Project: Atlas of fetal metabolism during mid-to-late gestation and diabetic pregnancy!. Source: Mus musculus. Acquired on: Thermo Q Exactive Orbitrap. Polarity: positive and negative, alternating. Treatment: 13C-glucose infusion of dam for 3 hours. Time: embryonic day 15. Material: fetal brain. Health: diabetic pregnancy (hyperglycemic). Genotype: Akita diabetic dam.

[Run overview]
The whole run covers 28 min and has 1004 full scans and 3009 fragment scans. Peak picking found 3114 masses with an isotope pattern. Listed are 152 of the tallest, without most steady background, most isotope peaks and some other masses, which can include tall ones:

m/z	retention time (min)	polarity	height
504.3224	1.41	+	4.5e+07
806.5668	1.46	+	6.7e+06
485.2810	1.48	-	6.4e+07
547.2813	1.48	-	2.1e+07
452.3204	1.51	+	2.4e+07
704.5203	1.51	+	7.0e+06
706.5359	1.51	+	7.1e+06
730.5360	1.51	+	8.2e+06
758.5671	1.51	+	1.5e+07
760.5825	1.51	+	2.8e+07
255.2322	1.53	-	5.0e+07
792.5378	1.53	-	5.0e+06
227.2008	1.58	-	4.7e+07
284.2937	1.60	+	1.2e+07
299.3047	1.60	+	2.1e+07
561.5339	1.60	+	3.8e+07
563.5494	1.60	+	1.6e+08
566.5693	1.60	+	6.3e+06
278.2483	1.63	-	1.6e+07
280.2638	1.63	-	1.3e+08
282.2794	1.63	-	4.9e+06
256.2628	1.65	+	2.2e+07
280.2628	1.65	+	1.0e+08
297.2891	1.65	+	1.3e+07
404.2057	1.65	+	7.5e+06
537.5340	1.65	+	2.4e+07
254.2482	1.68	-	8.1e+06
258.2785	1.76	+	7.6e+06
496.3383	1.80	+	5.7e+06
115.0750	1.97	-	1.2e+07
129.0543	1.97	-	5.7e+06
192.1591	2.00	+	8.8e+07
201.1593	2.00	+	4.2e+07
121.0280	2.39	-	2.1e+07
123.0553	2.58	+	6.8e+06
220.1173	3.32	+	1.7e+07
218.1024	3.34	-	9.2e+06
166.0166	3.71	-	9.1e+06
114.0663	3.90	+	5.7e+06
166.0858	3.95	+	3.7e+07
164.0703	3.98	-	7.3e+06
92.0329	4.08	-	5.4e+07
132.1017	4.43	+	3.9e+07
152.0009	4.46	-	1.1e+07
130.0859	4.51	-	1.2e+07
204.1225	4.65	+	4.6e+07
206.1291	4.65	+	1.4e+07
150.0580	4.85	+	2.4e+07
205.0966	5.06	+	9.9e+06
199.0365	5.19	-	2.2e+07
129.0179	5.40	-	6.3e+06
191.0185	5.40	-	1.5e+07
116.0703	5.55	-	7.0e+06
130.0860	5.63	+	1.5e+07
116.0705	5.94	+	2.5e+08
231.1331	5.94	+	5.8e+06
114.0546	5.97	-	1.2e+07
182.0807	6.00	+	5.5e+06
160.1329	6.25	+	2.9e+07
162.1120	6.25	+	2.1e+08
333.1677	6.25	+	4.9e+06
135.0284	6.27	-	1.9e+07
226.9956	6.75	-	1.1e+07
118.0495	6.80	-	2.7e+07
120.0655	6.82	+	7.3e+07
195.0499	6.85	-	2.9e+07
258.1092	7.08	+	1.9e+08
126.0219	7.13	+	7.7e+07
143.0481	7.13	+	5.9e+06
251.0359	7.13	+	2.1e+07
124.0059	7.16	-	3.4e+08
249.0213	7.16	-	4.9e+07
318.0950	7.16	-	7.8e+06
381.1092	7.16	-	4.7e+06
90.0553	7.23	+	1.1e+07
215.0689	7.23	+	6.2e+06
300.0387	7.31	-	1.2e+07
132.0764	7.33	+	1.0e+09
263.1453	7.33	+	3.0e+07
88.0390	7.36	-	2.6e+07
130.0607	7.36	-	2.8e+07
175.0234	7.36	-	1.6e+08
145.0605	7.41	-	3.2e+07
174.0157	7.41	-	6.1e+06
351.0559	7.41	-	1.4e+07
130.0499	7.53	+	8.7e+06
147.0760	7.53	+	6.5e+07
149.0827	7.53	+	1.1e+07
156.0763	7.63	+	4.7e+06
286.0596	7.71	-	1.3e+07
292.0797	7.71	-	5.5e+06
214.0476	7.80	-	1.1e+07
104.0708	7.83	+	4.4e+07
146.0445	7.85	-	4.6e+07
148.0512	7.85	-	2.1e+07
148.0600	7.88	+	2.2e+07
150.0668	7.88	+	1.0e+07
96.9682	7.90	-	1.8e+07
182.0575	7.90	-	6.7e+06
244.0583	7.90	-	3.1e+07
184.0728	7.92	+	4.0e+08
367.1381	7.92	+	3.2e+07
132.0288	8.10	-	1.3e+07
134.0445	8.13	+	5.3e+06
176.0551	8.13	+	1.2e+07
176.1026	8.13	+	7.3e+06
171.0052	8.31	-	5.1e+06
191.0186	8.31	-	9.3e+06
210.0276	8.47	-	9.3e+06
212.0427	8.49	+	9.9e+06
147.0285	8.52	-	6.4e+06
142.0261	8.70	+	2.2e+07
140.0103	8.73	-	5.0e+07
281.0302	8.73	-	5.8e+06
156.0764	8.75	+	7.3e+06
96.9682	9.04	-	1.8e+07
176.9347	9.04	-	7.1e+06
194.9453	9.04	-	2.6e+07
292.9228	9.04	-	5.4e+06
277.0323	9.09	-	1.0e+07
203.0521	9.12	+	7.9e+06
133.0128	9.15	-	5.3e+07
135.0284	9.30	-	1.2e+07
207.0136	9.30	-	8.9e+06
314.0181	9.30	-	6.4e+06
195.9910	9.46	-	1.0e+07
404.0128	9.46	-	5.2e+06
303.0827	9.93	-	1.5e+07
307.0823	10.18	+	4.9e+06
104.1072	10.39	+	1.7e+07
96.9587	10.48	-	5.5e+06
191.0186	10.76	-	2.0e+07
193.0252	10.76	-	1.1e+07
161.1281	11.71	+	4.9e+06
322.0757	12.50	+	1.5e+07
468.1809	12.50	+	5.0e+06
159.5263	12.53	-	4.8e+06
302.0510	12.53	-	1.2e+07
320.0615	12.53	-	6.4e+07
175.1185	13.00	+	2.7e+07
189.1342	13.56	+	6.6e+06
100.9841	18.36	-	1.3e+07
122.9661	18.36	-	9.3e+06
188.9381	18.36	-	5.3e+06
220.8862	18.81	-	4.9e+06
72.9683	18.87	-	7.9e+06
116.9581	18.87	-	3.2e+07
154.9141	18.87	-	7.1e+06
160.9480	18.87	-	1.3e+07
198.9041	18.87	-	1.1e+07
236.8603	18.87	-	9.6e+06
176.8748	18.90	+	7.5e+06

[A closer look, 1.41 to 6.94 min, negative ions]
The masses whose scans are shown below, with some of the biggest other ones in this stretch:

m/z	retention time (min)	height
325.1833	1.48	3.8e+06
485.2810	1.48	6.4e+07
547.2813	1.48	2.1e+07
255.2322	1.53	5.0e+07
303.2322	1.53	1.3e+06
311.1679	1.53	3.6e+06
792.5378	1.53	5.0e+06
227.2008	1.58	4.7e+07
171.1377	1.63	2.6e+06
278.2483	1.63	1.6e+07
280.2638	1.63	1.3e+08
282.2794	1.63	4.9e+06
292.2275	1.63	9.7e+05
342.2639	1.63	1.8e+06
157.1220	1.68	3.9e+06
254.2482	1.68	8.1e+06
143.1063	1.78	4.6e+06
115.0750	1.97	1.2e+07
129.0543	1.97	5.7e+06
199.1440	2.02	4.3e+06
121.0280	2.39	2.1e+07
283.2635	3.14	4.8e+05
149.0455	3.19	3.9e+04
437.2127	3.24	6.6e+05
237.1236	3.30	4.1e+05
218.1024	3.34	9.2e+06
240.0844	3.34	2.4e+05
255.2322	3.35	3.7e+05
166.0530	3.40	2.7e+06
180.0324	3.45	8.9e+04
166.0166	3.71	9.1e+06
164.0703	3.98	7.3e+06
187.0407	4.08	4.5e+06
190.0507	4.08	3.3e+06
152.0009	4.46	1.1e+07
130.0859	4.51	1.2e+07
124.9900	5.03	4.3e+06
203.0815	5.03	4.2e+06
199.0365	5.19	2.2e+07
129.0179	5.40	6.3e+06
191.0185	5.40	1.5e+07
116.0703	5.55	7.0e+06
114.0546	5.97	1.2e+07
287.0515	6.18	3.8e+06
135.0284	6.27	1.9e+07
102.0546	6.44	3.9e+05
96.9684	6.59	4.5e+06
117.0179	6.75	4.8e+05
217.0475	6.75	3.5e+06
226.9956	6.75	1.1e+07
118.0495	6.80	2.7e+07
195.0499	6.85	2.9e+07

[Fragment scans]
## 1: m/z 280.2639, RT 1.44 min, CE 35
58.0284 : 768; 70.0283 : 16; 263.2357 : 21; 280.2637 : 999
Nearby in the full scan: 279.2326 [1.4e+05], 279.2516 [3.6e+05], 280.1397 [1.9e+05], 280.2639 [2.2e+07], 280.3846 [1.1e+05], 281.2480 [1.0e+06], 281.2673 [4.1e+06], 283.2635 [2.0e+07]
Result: Ion formula C18H34NO-; adduct and structure open.

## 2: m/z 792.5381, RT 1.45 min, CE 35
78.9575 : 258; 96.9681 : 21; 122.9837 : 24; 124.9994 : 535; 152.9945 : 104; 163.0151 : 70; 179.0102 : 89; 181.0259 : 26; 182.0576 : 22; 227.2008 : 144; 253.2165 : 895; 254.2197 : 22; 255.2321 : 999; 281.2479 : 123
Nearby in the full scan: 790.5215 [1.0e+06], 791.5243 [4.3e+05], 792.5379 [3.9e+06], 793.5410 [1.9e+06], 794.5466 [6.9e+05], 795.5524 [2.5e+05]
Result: [M-H]- of C41H80NO11P; a weak lead is CCCCCCCCCCCCCCCC(=O)OCC(COP(=O)(O)OCCNC(=O)OCCOC)OC(=O)CCCCCCCCCCCCCCC or something close to it.
Peak formulas, by exact mass:
227.2008 = C14H27O2-
253.2165 = C16H29O2-
255.2321 = C16H31O2-
281.2479 = C18H33O2-

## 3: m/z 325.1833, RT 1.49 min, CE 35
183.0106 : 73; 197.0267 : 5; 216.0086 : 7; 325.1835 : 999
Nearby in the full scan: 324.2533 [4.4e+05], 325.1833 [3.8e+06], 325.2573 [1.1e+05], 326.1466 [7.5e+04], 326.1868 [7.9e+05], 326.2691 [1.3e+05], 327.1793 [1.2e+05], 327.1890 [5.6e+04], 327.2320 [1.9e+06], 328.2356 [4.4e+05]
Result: Ion formula C18H29O3S-; adduct and structure open. A better scan would help confirm this.

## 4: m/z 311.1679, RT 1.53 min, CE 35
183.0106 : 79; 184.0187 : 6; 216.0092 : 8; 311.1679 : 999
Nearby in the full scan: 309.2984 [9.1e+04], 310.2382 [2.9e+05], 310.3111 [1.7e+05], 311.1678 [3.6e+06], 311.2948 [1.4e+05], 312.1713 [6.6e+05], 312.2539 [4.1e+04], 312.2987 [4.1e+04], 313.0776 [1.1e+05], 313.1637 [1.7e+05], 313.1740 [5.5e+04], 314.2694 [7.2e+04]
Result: Best ion formula, uncertain: C17H27O3S-. A better scan would help confirm this.

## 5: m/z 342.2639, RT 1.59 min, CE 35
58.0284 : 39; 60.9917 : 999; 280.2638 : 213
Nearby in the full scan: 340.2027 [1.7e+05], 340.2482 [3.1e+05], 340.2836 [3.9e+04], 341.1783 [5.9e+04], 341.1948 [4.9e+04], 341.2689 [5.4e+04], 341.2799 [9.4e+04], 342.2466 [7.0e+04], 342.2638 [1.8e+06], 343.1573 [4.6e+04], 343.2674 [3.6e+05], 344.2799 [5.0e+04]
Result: Ion formula C19H36NO4-; adduct and structure open. Another ion of the same compound would help confirm this.

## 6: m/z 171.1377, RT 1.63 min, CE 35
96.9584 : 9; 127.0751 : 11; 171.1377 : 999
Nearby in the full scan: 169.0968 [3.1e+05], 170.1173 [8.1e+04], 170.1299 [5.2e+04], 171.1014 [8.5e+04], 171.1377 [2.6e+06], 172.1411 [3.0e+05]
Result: Ion formula C10H19O2-; adduct and structure open. A better scan would help confirm this.

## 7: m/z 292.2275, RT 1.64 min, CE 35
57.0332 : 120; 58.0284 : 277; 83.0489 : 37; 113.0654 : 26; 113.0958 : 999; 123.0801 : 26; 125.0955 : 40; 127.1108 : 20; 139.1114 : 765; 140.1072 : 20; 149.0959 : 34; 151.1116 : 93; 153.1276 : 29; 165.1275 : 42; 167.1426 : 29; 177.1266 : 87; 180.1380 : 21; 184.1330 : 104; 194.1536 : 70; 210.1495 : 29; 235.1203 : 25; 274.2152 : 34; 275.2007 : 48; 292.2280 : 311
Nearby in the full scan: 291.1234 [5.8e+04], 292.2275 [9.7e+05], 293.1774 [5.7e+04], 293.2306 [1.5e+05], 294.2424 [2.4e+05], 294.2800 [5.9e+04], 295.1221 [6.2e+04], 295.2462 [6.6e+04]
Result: Ion formula C18H30NO2-; adduct and structure open.

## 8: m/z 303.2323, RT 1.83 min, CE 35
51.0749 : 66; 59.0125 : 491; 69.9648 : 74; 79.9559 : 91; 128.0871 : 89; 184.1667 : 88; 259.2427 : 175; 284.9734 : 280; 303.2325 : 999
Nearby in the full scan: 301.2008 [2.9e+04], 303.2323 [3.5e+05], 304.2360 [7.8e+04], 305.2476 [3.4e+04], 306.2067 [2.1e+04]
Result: Ion formula C20H31O2-; adduct and structure open.

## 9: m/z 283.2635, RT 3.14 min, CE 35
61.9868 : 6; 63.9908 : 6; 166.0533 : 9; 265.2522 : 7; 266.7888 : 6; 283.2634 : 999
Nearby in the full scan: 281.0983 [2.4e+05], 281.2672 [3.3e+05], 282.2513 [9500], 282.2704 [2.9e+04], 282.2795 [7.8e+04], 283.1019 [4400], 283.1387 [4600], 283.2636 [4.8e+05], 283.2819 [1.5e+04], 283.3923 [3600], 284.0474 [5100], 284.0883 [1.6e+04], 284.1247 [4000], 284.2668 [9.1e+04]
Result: Ion formula C18H35O2-; adduct and structure open.

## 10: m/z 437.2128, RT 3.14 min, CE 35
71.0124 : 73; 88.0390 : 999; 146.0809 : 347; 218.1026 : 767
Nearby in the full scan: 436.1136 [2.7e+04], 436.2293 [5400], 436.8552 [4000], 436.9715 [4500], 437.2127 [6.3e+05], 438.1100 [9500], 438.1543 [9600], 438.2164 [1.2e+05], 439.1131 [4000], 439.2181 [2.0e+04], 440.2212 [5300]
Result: Ion formula C18H33N2O10-; adduct and structure open.

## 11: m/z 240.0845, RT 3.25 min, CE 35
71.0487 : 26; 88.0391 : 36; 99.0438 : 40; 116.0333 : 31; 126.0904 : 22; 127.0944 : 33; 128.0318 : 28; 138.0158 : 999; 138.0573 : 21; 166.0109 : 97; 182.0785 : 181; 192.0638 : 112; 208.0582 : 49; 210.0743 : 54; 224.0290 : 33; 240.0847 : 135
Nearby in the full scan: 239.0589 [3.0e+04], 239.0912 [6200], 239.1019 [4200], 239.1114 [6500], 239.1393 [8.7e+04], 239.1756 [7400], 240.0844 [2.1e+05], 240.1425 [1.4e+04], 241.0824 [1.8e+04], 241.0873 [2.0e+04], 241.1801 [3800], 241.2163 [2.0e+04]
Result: Ion formula C9H15NNaO5-; adduct and structure open. Another ion of the same compound would help confirm this.

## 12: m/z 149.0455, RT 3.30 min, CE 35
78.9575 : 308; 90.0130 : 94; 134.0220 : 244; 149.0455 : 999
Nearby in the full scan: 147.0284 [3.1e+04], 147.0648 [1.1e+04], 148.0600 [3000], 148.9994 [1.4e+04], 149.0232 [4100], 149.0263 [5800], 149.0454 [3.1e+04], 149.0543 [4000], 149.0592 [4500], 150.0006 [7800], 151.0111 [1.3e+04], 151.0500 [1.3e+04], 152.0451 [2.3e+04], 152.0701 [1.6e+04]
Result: Best ion formula, uncertain: C5H9O5-. The spectrum may be mixed.

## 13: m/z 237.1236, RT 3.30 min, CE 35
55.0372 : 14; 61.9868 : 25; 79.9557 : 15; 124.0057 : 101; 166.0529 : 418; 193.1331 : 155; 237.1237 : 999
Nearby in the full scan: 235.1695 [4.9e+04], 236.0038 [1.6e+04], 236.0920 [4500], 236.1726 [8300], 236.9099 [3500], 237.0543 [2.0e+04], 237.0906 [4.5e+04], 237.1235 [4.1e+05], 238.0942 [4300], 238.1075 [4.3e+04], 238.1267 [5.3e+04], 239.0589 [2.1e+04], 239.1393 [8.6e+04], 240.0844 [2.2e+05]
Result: Best ion formula, uncertain: C12H17N2O3-. A better scan would help confirm this.

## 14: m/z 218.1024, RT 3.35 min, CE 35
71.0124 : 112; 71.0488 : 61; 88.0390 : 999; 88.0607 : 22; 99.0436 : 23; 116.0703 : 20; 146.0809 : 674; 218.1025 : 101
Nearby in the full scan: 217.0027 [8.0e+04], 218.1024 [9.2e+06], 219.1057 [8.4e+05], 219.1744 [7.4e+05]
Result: [M-H]- of C9H17NO5: pantothenic acid, CC(C)(CO)C(O)C(=O)NCCC(=O)O.

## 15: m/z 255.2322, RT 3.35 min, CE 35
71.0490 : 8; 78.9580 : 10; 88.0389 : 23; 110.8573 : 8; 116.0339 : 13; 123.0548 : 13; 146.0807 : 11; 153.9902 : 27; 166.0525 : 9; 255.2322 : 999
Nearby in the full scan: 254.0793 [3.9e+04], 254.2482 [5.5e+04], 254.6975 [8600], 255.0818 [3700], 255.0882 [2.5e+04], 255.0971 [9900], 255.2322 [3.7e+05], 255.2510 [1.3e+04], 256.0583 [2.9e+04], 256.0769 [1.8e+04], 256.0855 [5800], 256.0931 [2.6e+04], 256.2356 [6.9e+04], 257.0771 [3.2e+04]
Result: Ion formula C16H31O2-; adduct and structure open.

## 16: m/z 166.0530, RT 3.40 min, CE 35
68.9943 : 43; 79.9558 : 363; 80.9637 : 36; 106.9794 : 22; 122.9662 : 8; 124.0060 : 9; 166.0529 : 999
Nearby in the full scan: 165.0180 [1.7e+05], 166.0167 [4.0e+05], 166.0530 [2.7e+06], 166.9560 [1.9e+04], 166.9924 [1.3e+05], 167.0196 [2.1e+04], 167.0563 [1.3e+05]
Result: Reads as inorganic or metal-containing ion. A better scan would help confirm this.

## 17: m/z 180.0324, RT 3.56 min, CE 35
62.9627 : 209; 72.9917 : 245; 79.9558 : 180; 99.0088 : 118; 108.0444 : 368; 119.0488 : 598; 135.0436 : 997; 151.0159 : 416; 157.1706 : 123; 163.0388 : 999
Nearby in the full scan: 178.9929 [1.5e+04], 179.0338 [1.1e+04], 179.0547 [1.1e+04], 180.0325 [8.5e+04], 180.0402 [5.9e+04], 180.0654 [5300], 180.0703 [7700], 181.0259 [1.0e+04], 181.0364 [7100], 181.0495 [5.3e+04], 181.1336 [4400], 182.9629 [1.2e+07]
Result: Not annotated.

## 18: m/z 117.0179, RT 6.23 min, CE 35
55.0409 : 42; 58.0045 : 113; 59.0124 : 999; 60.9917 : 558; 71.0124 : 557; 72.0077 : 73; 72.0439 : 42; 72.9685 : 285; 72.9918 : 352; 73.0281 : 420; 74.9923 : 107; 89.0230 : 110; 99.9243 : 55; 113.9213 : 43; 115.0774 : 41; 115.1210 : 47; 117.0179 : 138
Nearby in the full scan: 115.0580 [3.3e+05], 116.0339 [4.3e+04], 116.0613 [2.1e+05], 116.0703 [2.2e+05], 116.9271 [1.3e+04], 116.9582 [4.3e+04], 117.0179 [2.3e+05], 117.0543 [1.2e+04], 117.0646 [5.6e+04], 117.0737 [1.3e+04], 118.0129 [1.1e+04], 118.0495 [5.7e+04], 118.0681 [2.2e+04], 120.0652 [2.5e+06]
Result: Losses from the precursor: CO to 89.0230, CO2 to 73.0281, CH2O2 to 71.0124.

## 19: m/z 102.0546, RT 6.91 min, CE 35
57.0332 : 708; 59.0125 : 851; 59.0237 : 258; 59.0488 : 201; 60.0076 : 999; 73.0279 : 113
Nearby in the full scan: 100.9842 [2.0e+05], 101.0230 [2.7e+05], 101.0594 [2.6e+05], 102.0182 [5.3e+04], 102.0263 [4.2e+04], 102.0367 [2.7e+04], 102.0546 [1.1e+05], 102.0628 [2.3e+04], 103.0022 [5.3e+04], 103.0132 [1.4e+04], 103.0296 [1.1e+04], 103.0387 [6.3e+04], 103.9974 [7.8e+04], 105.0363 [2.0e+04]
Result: Losses from the precursor: C3H6 to 60.0076, CH3NO to 57.0332. The spectrum may be mixed.

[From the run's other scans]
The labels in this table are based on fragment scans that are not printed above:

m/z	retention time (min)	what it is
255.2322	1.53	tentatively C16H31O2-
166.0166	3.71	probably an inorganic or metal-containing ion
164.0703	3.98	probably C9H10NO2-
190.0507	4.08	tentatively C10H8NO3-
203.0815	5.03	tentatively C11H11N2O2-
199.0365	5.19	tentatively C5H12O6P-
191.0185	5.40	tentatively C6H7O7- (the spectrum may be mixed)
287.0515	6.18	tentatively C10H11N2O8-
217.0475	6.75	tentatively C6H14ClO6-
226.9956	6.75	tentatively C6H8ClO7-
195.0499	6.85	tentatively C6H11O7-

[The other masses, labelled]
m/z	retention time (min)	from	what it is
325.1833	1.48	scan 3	probably C18H29O3S-
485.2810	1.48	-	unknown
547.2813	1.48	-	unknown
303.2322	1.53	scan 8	probably C20H31O2-
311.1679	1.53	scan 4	tentatively C17H27O3S-
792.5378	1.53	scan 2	tentatively CCCCCCCCCCCCCCCC(=O)OCC(COP(=O)(O)OCCNC(=O)OCCOC)OC(=O)CCCCCCCCCCCCCCC or an isomer, C41H80NO11P [M-H]-
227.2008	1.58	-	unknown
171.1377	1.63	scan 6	probably C10H19O2-
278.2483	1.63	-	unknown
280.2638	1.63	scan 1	probably C18H34NO-
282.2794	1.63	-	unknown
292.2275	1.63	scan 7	probably C18H30NO2-
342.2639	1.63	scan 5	probably C19H36NO4-
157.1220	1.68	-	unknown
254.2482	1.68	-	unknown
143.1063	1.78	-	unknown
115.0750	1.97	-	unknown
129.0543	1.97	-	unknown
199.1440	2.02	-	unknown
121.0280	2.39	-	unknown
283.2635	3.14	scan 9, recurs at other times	probably C18H35O2- (perhaps background, or a peak's tail)
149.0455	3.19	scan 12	tentatively C5H9O5- (the spectrum may be mixed)
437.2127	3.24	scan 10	probably C18H33N2O10-
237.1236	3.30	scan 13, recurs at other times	tentatively C12H17N2O3- (perhaps background, or a peak's tail)
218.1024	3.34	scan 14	likely pantothenic acid, C9H17NO5 [M-H]-
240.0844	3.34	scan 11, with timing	probably [M+Na-2H]- of the molecule that gives 218.1024 (likely pantothenic acid)
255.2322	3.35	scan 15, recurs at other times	probably C16H31O2- (perhaps background, or a peak's tail)
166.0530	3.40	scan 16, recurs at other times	probably an inorganic or metal-containing ion (perhaps background, or a peak's tail)
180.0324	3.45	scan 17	unknown
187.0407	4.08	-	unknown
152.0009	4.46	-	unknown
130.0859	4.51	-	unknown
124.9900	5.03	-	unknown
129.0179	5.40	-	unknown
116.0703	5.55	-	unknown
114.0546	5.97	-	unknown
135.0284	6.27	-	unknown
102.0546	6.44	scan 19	unknown
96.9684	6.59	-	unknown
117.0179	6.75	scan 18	unknown
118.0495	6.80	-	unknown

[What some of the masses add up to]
- At 3.34 min, 2 masses probably come from one molecule, likely pantothenic acid (C9H17NO5): 218.1024 [M-H]- and 240.0844 [M+Na-2H]-.